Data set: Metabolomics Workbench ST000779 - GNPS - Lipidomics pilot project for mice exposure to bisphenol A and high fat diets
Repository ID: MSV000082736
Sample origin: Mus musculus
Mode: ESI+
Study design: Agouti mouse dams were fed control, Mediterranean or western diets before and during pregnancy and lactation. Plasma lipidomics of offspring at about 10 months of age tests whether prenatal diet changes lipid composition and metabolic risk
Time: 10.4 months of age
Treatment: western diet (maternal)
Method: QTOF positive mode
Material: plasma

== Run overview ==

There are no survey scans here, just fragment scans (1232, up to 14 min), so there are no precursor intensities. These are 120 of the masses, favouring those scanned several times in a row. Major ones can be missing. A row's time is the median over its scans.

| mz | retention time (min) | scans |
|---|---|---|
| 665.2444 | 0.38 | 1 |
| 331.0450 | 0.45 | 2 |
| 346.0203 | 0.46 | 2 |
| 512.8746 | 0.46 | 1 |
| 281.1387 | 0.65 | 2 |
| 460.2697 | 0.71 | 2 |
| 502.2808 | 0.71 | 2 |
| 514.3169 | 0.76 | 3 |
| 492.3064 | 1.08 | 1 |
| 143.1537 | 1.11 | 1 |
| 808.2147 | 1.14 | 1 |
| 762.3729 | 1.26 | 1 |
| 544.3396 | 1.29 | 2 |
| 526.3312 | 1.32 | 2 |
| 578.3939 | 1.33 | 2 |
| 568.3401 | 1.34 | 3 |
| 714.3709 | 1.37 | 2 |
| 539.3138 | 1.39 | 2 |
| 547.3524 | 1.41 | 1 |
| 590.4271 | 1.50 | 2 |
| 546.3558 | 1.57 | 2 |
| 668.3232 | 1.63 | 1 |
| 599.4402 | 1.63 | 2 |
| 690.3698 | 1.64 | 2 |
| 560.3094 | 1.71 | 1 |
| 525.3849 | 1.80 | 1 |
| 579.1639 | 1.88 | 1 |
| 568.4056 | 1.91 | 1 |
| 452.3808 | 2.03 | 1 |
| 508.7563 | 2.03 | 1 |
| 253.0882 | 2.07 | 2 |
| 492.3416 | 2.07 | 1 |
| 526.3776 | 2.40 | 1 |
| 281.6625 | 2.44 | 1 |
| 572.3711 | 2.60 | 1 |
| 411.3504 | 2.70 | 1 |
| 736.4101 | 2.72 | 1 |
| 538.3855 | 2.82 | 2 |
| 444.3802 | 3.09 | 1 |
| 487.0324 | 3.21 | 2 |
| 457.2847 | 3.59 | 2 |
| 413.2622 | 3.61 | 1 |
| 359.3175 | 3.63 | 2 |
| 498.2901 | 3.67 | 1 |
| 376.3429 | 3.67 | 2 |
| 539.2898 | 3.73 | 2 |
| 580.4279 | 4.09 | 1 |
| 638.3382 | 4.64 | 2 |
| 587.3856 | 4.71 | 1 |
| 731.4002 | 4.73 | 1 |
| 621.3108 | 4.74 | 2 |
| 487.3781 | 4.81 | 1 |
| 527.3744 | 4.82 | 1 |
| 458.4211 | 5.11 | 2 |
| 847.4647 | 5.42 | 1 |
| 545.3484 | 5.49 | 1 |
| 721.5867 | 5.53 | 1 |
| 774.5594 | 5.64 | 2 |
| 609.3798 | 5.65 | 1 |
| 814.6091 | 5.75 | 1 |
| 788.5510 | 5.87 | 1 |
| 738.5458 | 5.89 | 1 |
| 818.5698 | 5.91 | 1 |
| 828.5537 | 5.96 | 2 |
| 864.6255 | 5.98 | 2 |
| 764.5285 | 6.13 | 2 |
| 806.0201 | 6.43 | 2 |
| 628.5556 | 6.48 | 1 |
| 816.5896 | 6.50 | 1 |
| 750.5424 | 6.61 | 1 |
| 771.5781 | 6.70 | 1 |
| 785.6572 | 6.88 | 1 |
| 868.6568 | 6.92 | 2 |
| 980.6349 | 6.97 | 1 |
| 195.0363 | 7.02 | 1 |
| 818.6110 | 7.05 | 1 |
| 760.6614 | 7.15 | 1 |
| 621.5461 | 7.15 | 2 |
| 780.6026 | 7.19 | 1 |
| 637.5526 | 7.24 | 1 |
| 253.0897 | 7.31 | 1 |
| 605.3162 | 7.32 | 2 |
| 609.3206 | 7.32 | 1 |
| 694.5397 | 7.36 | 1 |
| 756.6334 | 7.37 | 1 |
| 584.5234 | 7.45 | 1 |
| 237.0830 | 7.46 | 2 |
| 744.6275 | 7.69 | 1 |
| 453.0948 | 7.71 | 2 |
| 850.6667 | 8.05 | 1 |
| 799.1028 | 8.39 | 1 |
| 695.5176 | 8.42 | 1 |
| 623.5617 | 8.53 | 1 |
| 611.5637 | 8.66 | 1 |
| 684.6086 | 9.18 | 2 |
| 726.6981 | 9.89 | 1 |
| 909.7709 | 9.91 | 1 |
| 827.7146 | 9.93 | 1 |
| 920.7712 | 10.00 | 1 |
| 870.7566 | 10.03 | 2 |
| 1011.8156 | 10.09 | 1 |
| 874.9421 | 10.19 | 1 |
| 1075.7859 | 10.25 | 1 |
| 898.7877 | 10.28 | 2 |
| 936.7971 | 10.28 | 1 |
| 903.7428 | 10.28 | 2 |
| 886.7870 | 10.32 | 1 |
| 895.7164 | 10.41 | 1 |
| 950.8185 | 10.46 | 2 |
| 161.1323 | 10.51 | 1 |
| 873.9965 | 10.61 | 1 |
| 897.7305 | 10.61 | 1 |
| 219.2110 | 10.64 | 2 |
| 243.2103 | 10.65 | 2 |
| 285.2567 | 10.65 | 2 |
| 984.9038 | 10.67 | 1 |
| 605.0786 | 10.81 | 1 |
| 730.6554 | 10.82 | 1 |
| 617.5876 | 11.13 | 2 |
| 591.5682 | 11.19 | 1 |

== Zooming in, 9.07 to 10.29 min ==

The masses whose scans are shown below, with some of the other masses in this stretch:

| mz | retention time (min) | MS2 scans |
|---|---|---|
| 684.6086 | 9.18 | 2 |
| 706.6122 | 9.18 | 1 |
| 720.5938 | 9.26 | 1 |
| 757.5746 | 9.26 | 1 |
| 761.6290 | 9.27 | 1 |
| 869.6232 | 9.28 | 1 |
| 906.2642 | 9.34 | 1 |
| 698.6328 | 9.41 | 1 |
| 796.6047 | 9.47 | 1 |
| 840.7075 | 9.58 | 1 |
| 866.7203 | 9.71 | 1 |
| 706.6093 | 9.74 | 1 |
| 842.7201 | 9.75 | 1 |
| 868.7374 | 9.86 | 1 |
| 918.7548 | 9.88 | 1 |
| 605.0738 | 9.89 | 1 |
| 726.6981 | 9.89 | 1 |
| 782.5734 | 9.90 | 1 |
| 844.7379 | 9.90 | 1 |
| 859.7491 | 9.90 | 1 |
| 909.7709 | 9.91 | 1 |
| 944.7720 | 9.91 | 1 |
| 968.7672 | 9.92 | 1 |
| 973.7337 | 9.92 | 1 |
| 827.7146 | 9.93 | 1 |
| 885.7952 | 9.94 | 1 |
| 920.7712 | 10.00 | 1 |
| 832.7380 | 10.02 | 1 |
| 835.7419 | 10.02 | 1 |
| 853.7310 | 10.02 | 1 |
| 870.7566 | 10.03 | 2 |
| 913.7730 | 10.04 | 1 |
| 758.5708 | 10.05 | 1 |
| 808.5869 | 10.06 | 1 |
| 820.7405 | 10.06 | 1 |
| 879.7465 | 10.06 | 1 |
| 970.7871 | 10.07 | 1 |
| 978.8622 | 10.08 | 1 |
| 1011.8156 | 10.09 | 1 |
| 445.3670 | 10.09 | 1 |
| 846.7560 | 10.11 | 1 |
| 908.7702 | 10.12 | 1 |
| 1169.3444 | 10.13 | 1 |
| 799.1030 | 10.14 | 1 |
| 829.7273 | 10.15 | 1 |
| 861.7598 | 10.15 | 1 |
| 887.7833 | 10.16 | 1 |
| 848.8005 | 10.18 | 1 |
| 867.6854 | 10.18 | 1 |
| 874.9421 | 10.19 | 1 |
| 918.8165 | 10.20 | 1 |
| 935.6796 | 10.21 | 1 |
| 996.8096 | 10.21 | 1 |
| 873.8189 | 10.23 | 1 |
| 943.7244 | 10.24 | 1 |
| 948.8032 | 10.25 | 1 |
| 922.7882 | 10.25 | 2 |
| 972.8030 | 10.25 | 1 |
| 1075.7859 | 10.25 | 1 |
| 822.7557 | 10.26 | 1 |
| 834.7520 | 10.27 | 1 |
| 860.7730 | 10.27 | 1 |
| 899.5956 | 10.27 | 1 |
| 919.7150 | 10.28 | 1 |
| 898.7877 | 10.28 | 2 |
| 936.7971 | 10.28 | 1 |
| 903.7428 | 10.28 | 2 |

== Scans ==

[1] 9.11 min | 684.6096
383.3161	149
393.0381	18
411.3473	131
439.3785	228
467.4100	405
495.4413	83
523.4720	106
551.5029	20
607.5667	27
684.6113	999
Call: Ion C41H82NO6+, likely [M+NH4]+ of C41H78O6; structure open.

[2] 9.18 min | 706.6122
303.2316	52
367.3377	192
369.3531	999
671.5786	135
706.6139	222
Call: Peaks explained: 671.5786 C47H75O2+, 369.3531 C27H45+, 367.3377 C27H43+, 303.2316 C20H31O2+. Lipid CE 20:4;O (C47H76O3, [M+NH4]+); chains and positions are not fixed.

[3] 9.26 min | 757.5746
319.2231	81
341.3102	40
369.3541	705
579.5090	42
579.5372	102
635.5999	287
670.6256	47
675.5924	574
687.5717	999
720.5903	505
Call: Best ion formula, uncertain: C43H82O8P+.

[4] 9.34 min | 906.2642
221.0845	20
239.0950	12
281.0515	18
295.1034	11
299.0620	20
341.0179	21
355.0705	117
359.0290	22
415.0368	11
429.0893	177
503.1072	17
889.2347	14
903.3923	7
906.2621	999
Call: Likely siloxane background ion. This scan alone may not settle the call.

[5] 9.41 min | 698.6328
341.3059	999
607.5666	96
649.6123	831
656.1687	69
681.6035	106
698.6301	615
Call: Fragment formulas: 681.6035 C42H81O6+, 607.5666 C39H75O4+, 341.3059 C21H41O3+. Best ion formula, uncertain: C42H84NO6+.

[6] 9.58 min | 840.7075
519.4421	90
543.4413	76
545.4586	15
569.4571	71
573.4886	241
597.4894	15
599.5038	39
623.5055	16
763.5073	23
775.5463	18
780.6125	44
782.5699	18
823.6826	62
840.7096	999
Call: Level 3: TG 50:6 | C53H90O6 | [M+NH4]+.

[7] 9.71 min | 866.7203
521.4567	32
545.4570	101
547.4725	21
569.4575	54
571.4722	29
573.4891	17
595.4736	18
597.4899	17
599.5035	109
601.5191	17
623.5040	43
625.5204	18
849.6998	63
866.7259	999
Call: Lipid: TG 52:7 (C55H92O6, [M+NH4]+).

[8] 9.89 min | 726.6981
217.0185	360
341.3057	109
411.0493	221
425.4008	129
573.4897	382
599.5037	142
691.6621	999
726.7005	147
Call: Losses from the precursor: H2O + NH3 to 691.6621. Best ion formula, uncertain: C45H92NO5+.

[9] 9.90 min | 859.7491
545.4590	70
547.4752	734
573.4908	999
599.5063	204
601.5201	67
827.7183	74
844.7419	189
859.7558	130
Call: Best ion formula, uncertain: C53H99N2O6+. This ion alone may not settle the call.

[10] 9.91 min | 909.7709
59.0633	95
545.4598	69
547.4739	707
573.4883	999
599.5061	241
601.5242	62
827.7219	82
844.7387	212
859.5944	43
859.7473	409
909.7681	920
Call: Best ion formula, uncertain: C57H101N2O6+. This ion alone may not settle the call.

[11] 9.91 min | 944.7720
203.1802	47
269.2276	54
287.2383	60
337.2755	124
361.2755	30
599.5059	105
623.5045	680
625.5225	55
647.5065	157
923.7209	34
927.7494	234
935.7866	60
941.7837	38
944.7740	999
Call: Lipid: TG 58:10 (C61H98O6, [M+NH4]+).

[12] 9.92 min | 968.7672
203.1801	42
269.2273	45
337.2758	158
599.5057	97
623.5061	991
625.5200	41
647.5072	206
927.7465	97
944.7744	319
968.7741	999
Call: Assigned ions: 927.7465 C61H99O6+, 647.5072 C43H67O4+, 623.5061 C41H67O4+, 599.5057 C39H67O4+, 337.2758 C21H37O3+, 269.2273 C20H29+. The ion is C63H102NO6+.

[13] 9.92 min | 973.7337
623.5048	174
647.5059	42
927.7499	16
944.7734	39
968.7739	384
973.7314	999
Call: The ion is C63H98NaO6+. This ion alone may not settle the call.

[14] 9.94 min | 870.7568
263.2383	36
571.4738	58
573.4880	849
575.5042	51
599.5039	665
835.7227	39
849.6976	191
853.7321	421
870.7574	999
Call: Fragment formulas: 853.7321 C55H97O6+, 599.5039 C39H67O4+, 573.4880 C37H65O4+, 571.4738 C37H63O4+. triacylglycerol; TG 52:5; C55H96O6; [M+NH4]+. Only the total of carbons and double bonds is known.

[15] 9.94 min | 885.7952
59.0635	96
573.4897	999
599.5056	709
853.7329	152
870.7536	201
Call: Ion C57H105O6+, likely [M+H]+ of C57H104O6; structure open. Class: Glycerolipids.

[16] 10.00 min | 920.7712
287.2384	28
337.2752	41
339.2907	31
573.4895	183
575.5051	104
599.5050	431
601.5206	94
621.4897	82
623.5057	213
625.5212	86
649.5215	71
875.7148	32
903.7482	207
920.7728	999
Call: Peaks explained: 623.5057 C41H67O4+, 599.5050 C39H67O4+. triacylglycerol; TG 56:8; C59H98O6; [M+NH4]+.

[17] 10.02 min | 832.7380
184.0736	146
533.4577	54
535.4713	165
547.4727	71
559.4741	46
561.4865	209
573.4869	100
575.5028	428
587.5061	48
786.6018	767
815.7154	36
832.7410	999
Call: [M+NH4]+ of TG 49:3, C52H94O6 (rule-based lipid annotation).

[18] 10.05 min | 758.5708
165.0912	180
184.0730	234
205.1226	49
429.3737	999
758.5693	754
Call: Ion C42H81NO8P+, likely [M]+ of C42H81NO8P; structure open.

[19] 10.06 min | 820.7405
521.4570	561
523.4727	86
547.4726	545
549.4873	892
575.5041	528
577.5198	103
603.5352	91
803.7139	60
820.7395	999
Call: Fragment formulas: 549.4873 C35H65O4+, 521.4570 C33H61O4+. [M+NH4]+ of TG 48:2, C51H94O6 (rule-based lipid annotation).

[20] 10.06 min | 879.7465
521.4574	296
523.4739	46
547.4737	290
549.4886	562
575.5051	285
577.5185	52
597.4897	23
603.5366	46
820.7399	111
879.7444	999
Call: Best ion formula, uncertain: C57H99O6+.

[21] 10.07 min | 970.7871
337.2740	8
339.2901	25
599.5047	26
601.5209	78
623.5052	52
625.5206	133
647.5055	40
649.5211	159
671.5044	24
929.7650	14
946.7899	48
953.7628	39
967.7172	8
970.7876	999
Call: The ion is C63H104NO6+.

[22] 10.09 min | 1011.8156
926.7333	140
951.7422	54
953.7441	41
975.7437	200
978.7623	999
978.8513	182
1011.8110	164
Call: The ion is C65H107N2O6+. This ion alone may not settle the call.

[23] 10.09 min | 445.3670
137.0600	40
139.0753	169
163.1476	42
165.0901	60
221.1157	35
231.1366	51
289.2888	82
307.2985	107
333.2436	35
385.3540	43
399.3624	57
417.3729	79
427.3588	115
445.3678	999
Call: The ion is C29H49O3+.

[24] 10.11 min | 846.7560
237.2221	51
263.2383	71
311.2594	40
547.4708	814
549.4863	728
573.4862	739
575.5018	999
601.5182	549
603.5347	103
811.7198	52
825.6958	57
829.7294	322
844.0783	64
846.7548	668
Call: Fragment formulas: 575.5018 C37H67O4+, 573.4862 C37H65O4+, 547.4708 C35H63O4+. [M+NH4]+ of TG 50:3, C53H96O6 (rule-based lipid annotation). Only the total of carbons and double bonds is known.

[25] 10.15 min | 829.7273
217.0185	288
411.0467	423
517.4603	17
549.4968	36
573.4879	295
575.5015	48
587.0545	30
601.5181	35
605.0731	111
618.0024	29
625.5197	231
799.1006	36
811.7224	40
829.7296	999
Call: Comes out with scan 24, and the two masses fit one molecule, C53H96O6, as [M+NH4]+ there and [M+H]+ here. So this ion is probably C53H97O6+.

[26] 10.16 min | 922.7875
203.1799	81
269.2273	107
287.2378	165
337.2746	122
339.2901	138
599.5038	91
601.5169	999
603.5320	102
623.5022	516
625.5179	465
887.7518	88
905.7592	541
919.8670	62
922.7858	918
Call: Fragments: 905.7592 C59H101O6+, 625.5179 C41H69O4+, 623.5022 C41H67O4+, 601.5169 C39H69O4+, 339.2901 C21H39O3+, 287.2378 C20H31O+. Level 3: TG 56:7 | C59H100O6 | [M+NH4]+.

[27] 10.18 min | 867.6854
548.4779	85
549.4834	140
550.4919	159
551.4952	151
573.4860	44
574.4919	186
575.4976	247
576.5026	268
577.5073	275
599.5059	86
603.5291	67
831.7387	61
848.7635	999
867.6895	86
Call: Comes out with scan 24, and together they fit one molecule, C53H96O6, as [M+NH4]+ there and [M+K]+ here. That would make the ion C53H96KO6+.

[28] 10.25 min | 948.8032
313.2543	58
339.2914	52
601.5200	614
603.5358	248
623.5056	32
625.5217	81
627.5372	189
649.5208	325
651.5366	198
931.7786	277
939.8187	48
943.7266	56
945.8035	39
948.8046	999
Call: Assigned ions: 931.7786 C61H103O6+, 651.5366 C43H71O4+, 649.5208 C43H69O4+, 627.5372 C41H71O4+, 603.5358 C39H71O4+, 601.5200 C39H69O4+. triacylglycerol; TG 58:8; C61H102O6; [M+NH4]+.

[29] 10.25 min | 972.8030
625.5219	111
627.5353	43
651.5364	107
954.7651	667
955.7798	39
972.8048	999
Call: Fragment formulas: 651.5364 C43H71O4+, 625.5219 C41H69O4+. Best ion formula, uncertain: C63H106NO6+.

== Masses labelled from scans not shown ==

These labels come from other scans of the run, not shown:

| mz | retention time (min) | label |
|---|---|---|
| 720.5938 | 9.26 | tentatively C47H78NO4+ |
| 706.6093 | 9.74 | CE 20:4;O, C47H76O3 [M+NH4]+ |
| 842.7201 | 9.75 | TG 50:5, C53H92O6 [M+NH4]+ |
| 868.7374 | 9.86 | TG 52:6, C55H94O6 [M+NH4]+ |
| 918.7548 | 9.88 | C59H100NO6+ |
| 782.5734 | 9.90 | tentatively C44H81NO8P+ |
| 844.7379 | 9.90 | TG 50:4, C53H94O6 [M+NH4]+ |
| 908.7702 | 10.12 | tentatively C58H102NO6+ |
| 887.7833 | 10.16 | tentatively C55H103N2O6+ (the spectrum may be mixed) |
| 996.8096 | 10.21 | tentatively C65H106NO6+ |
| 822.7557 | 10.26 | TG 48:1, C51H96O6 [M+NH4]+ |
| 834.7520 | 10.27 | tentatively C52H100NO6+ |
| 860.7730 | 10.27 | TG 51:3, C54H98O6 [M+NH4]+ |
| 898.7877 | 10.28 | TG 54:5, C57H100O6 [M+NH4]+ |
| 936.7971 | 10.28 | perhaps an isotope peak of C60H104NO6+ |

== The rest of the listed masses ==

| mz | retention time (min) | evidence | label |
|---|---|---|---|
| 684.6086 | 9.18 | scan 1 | probably C41H78O6 [M+NH4]+ |
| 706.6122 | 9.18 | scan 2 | CE 20:4;O, C47H76O3 [M+NH4]+ |
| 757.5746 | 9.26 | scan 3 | tentatively C43H82O8P+ |
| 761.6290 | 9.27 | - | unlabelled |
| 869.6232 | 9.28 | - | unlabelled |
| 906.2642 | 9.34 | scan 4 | probably a siloxane background ion |
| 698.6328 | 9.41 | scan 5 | tentatively C42H84NO6+ |
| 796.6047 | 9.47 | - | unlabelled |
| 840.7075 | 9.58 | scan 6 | TG 50:6, C53H90O6 [M+NH4]+ |
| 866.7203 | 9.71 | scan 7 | TG 52:7, C55H92O6 [M+NH4]+ |
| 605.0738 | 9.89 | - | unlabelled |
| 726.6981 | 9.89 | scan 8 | tentatively C45H92NO5+ |
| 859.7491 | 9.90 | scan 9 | tentatively C53H99N2O6+ |
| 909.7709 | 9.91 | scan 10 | tentatively C57H101N2O6+ |
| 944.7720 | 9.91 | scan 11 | TG 58:10, C61H98O6 [M+NH4]+ |
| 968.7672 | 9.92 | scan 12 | C63H102NO6+ |
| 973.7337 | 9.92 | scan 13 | probably C63H98NaO6+ |
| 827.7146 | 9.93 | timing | probably [M+H]+ of the molecule that gives 844.7379 (TG 50:4) |
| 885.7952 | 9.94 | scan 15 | probably C57H104O6 [M+H]+ |
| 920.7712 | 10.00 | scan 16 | TG 56:8, C59H98O6 [M+NH4]+ |
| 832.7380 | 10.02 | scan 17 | TG 49:3, C52H94O6 [M+NH4]+ |
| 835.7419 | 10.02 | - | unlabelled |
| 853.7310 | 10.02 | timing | probably [M+H]+ of the molecule that gives 870.7566 (TG 52:5) |
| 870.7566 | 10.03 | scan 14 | TG 52:5, C55H96O6 [M+NH4]+ |
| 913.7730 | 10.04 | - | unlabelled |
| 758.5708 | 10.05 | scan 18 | probably C42H81NO8P [M]+ |
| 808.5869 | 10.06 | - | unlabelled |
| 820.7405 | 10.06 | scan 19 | TG 48:2, C51H94O6 [M+NH4]+ |
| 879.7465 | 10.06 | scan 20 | tentatively C57H99O6+ |
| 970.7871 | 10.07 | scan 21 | C63H104NO6+ |
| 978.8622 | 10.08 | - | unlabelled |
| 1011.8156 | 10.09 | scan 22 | probably C65H107N2O6+ |
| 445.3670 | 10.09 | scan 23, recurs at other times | C29H49O3+ (perhaps background, or a peak's tail) |
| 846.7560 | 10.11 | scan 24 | TG 50:3, C53H96O6 [M+NH4]+ |
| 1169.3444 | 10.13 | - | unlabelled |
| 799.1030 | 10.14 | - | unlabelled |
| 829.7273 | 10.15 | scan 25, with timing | probably [M+H]+ of the molecule that gives 846.7560 (TG 50:3) |
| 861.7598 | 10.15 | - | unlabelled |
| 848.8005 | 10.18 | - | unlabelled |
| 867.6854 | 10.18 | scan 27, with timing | probably [M+K]+ of the molecule that gives 846.7560 (TG 50:3) |
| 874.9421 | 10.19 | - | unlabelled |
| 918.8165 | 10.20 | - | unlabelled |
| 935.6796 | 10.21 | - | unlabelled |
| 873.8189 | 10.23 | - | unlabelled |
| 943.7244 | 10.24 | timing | probably [M+K]+ of the molecule that gives 922.7882 (TG 56:7) |
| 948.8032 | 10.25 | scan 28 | TG 58:8, C61H102O6 [M+NH4]+ |
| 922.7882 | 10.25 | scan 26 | TG 56:7, C59H100O6 [M+NH4]+ |
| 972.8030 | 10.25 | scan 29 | tentatively C63H106NO6+ |
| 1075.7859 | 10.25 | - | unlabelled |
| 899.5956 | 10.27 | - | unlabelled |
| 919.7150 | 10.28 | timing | probably [M+K]+ of the molecule that gives 898.7877 (TG 54:5) |
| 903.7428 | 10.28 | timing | probably [M+Na]+ of the molecule that gives 898.7877 (TG 54:5) |

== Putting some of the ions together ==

- At 9.90 min, 2 masses probably come from one molecule, TG 50:4 (C53H94O6): 844.7379 [M+NH4]+ and 827.7146 [M+H]+.
- At 10.03 min, 2 masses probably come from one molecule, TG 52:5 (C55H96O6): 870.7566 [M+NH4]+ and 853.7310 [M+H]+.
- At 10.11 min, 3 masses probably come from one molecule, TG 50:3 (C53H96O6): 846.7560 [M+NH4]+, 829.7273 [M+H]+ and 867.6854 [M+K]+.
- At 10.25 min, 2 masses probably come from one molecule, TG 56:7 (C59H100O6): 922.7882 [M+NH4]+ and 943.7244 [M+K]+.
- At 10.28 min, 3 masses probably come from one molecule, TG 54:5 (C57H100O6): 898.7877 [M+NH4]+, 903.7428 [M+Na]+ and 919.7150 [M+K]+.